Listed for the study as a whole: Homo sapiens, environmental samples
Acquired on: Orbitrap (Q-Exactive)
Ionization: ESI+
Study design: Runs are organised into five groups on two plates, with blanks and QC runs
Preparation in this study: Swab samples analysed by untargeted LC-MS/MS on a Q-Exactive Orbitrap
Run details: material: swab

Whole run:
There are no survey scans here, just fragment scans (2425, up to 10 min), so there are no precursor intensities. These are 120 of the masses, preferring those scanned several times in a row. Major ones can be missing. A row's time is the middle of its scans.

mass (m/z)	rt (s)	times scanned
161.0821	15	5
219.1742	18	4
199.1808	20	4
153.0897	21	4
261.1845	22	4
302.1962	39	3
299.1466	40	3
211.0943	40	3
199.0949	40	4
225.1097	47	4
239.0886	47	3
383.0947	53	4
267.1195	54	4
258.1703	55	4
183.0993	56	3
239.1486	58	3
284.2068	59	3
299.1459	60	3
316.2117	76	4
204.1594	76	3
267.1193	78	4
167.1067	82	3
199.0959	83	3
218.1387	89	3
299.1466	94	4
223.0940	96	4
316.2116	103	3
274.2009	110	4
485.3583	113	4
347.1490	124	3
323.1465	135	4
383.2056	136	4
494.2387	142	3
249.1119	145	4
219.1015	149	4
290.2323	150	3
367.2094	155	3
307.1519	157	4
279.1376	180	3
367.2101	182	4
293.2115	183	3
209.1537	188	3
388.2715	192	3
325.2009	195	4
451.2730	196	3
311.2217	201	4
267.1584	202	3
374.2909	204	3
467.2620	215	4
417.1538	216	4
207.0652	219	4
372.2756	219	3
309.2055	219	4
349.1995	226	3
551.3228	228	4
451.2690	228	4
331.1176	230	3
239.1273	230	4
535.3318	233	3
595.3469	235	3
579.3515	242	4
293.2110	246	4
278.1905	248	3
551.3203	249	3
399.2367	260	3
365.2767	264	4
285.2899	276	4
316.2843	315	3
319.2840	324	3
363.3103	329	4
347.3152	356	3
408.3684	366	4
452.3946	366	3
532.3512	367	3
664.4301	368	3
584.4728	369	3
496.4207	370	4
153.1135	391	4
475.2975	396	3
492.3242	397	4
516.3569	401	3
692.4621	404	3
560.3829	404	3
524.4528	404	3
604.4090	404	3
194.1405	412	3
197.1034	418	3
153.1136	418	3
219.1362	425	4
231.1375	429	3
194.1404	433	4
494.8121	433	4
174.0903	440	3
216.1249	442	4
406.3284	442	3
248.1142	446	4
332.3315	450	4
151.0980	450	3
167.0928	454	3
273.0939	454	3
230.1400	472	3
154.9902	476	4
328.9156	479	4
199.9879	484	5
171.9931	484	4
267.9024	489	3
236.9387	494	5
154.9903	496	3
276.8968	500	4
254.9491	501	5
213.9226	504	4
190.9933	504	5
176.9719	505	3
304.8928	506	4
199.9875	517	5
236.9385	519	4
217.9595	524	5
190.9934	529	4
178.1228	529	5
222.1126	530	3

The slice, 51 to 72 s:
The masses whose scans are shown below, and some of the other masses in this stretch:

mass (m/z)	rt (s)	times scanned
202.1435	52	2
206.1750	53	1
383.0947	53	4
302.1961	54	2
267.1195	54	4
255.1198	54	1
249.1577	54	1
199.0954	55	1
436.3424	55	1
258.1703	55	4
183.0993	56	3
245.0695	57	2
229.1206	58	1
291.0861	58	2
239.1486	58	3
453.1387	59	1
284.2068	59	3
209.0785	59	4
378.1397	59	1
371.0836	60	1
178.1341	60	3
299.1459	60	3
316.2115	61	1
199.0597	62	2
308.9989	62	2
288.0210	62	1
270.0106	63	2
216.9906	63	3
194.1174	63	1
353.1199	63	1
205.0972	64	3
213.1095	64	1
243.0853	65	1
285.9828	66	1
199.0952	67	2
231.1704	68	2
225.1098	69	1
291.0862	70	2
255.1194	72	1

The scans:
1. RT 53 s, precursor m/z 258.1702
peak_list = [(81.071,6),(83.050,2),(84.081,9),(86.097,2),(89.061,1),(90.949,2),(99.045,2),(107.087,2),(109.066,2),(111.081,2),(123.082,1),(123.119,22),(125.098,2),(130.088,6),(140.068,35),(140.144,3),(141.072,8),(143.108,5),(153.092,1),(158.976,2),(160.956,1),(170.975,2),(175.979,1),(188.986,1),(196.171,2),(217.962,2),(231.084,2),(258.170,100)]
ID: Composition C13H24NO4+; not identified further. This scan alone may not settle the call.

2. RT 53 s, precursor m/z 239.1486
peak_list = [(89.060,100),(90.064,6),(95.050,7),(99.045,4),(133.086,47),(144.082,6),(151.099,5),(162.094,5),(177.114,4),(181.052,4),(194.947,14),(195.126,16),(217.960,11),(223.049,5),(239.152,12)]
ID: [M+H]+ of C10H22O6, probably pentaethylene glycol, OCCOCCOCCOCCOCCO. (p = 0.75). Class: Organooxygen compounds.
Chance of each structure for C10H22O6 [M+H]+:
- 75% pentaethylene glycol, OCCOCCOCCOCCOCCO
- 25% something else
Fragment ions:
- m/z 133.086 C6H13O3+ from *CCOCCOCCO
- m/z 95.050 C6H7O+
- m/z 89.060 C4H9O2+ from *CCOCCO

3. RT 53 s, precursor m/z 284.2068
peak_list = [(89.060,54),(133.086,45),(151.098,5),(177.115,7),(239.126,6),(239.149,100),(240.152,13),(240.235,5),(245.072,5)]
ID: C12H30NO6+; most likely C12H26O6 as [M+NH4]+. No structure assigned. This scan alone may not settle the call. (p = 0.79).
Fragment ions:
- m/z 239.149 C10H23O6+
- m/z 133.086 C6H13O3+
- m/z 89.060 C4H9O2+

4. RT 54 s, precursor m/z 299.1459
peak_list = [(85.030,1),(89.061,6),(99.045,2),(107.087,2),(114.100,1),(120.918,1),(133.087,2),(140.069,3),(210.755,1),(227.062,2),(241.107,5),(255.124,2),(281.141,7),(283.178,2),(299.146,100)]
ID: Tentative composition C13H24NaO6+. This scan alone may not settle the call.

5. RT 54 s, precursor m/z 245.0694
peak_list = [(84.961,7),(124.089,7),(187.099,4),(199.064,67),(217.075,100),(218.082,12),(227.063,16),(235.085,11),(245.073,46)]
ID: Likely metal adduct ion. (p = 0.85)

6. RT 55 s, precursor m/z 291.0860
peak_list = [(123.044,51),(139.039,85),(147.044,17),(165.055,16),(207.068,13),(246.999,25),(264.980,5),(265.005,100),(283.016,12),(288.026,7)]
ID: [M+H]+ of C15H14O6, probably epicatechin, Oc1cc(O)c2c(c1)OC(c1ccc(O)c(O)c1)C(O)C2. (p = 0.88). Class: Flavonoids.
Chance of each structure for C15H14O6 [M+H]+:
- 88% epicatechin, Oc1cc(O)c2c(c1)OC(c1ccc(O)c(O)c1)C(O)C2
- 12% something else
Fragment ions:
- m/z 165.055 C9H9O3+
- m/z 147.044 C9H7O2+
- m/z 139.039 C7H7O3+
- m/z 123.044 C7H7O2+

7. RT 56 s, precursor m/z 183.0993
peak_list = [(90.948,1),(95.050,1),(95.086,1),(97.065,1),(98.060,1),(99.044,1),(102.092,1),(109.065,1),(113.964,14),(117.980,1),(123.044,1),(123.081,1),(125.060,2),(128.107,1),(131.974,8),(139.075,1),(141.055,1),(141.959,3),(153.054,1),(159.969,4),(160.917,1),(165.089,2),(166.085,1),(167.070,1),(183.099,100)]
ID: Tentative composition C6H11N6O+. This scan alone may not settle the call.

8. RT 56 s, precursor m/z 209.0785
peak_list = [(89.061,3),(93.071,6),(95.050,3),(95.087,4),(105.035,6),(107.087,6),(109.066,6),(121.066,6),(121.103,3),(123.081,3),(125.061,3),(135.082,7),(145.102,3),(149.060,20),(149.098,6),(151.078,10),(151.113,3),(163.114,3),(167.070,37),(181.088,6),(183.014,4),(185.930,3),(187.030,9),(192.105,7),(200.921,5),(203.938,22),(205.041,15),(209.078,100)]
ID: Tentative composition C9H14NaO4+. This scan alone may not settle the call.

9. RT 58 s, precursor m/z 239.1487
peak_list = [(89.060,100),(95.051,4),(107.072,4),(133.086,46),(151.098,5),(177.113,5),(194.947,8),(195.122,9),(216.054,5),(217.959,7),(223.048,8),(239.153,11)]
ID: [M+H]+ of C10H22O6; best candidate, uncertain: pentaethylene glycol, OCCOCCOCCOCCOCCO. (p = 0.52). Class: Organooxygen compounds.
Chance of each structure for C10H22O6 [M+H]+:
- 52% pentaethylene glycol, OCCOCCOCCOCCOCCO
- 48% something else
Fragment ions:
- m/z 195.122 C8H19O5+
- m/z 177.113 C8H17O4+
- m/z 133.086 C6H13O3+
- m/z 89.060 C4H9O2+

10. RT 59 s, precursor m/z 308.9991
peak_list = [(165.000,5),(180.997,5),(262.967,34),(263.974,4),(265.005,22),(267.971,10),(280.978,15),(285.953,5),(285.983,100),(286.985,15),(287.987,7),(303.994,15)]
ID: Reads as iron adduct ion (FeC11H13N2O3S+). (p = 0.74)

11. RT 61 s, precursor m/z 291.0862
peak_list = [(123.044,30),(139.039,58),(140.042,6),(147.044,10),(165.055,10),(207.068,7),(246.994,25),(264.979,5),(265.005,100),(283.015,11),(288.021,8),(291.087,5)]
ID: [M+H]+ of C15H14O6, probably epicatechin, Oc1cc(O)c2c(c1)OC(c1ccc(O)c(O)c1)C(O)C2. Much of the strong signal is not assigned to this ion.

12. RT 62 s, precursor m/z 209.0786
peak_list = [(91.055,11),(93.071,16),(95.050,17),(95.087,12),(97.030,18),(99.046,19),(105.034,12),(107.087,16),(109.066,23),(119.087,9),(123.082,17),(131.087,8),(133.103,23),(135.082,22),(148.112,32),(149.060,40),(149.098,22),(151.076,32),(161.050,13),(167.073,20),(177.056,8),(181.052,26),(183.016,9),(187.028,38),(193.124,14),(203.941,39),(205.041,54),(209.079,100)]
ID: Tentative composition C9H14NaO4+. This scan alone may not settle the call. Much of the strong signal is not assigned to this ion.

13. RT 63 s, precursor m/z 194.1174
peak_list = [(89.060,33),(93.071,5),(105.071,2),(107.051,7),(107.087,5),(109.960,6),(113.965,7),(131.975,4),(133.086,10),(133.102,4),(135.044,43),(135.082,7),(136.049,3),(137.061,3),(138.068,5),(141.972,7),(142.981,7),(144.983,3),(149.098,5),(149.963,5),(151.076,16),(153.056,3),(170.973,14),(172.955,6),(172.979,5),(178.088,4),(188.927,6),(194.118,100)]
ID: Composition C11H16NO2+; not identified further.

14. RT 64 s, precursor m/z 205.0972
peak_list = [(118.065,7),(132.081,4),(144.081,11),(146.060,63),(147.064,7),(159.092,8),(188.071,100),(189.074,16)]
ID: [M+H]+, C11H12N2O2, NC(Cc1c[nH]c2ccccc12)C(=O)O, Tryptophan [level 2] Ambiguous: O=C(O)CNCc1c[nH]c2ccccc12 fits too.
Fragment ions:
- m/z 188.071 C11H10NO2+
- m/z 159.092 C10H11N2+
- m/z 146.060 C9H8NO+
- m/z 144.081 C10H10N+
- m/z 132.081 C9H10N+
- m/z 118.065 C8H8N+

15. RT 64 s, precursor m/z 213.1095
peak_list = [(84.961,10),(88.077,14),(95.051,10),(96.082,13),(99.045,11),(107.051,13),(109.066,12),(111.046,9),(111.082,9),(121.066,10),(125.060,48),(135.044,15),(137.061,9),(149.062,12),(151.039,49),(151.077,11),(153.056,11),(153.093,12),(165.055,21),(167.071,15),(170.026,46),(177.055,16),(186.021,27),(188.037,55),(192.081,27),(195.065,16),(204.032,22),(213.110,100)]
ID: Tentative composition C9H18NaO4+. This spectrum alone may not be enough to confirm it. Much of the strong signal is not assigned to this ion.

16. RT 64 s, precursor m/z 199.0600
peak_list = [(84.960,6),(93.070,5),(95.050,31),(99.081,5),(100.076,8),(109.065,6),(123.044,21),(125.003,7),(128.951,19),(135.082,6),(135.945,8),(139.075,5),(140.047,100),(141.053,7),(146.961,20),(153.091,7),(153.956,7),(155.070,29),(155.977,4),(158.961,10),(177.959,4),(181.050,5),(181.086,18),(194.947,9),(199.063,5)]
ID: [M+H]+ of C9H10O5; a weak lead is Syringic acid, COc1cc(C(=O)O)cc(OC)c1O or something close to it. (p = 0.53).
Chance of each structure for C9H10O5 [M+H]+:
- 24% Syringic acid, COc1cc(C(=O)O)cc(OC)c1O
- 18% 3-Hydroxy-4,5-dimethoxybenzoic acid, COc1cc(C(=O)O)cc(O)c1OC
- 58% something else
Fragment ions:
- m/z 181.050 C9H9O4+
- m/z 155.070 C8H11O3+
- m/z 140.047 C7H8O3+•
- m/z 123.044 C7H7O2+
- m/z 109.065 C7H9O+
- m/z 99.081 C6H11O+
- m/z 95.050 C6H7O+
- m/z 93.070 C7H9+

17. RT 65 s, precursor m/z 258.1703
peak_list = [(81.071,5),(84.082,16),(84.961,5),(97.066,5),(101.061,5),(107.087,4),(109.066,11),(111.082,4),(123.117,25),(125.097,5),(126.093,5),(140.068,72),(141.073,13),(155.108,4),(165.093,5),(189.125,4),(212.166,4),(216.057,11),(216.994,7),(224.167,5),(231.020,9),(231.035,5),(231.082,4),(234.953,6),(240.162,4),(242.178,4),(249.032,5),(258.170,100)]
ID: Tentative composition C13H24NO4+. This scan alone may not settle the call.

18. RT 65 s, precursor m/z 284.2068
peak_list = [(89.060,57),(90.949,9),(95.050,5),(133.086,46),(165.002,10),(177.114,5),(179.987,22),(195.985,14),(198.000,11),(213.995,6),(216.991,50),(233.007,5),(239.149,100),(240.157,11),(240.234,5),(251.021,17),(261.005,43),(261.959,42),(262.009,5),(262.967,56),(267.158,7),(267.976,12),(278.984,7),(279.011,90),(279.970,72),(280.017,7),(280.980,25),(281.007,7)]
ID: C12H30NO6+; most likely C12H26O6 as [M+NH4]+. No structure assigned. Much of the strong signal is not assigned to this ion.

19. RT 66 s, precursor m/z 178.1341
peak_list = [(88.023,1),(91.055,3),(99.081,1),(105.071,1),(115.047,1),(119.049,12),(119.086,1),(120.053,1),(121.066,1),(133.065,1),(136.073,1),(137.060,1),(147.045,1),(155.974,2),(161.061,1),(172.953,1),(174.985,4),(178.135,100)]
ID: Tentative composition C10H16N3+. This spectrum alone may not be enough to confirm it.

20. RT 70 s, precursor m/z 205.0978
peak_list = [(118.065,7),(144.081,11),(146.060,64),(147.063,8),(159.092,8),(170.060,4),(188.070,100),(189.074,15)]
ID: [M+H]+, C11H12N2O2, c1cccc2c(CC(N)C(=O)O)c[nH]c12, Tryptophan [level 2] Alternative with the same formula: O=C(O)CNCc1c[nH]c2ccccc12.
Fragment ions:
- m/z 188.070 C11H10NO2+
- m/z 170.060 C11H8NO+
- m/z 159.092 C10H11N2+
- m/z 146.060 C9H8NO+
- m/z 144.081 C10H10N+
- m/z 118.065 C8H8N+

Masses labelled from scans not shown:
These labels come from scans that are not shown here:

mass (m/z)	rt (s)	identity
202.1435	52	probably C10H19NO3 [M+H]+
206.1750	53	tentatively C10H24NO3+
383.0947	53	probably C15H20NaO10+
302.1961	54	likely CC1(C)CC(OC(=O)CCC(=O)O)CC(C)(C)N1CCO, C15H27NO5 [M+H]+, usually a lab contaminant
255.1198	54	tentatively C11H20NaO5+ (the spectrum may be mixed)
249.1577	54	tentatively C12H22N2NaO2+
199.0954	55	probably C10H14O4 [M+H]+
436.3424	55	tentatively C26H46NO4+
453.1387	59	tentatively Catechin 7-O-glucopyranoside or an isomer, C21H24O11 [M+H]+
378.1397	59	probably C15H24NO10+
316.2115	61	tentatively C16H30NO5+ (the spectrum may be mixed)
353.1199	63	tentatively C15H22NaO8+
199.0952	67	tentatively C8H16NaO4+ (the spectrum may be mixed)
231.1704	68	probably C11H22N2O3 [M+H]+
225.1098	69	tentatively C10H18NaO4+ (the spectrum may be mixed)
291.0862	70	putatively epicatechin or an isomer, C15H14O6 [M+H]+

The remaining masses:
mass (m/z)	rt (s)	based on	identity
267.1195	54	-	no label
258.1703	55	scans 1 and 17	probably C13H24NO4+
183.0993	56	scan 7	tentatively C6H11N6O+
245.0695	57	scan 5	probably a metal adduct ion
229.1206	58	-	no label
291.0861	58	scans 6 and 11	likely epicatechin, C15H14O6 [M+H]+
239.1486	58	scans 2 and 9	likely pentaethylene glycol, C10H22O6 [M+H]+, usually a lab contaminant
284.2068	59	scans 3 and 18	probably C12H26O6 [M+NH4]+
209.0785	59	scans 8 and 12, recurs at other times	tentatively C9H14NaO4+ (perhaps background, or a peak's tail)
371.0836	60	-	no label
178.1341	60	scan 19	tentatively C10H16N3+
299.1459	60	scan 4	tentatively C13H24NaO6+
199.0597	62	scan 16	tentatively Syringic acid or an isomer, C9H10O5 [M+H]+
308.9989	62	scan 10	probably an iron adduct ion
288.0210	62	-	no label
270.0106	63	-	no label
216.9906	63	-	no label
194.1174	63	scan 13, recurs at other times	probably C11H16NO2+ (perhaps background, or a peak's tail)
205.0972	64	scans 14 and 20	putatively Tryptophan or an isomer, C11H12N2O2 [M+H]+
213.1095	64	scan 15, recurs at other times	tentatively C9H18NaO4+ (the spectrum may be mixed) (perhaps background, or a peak's tail)
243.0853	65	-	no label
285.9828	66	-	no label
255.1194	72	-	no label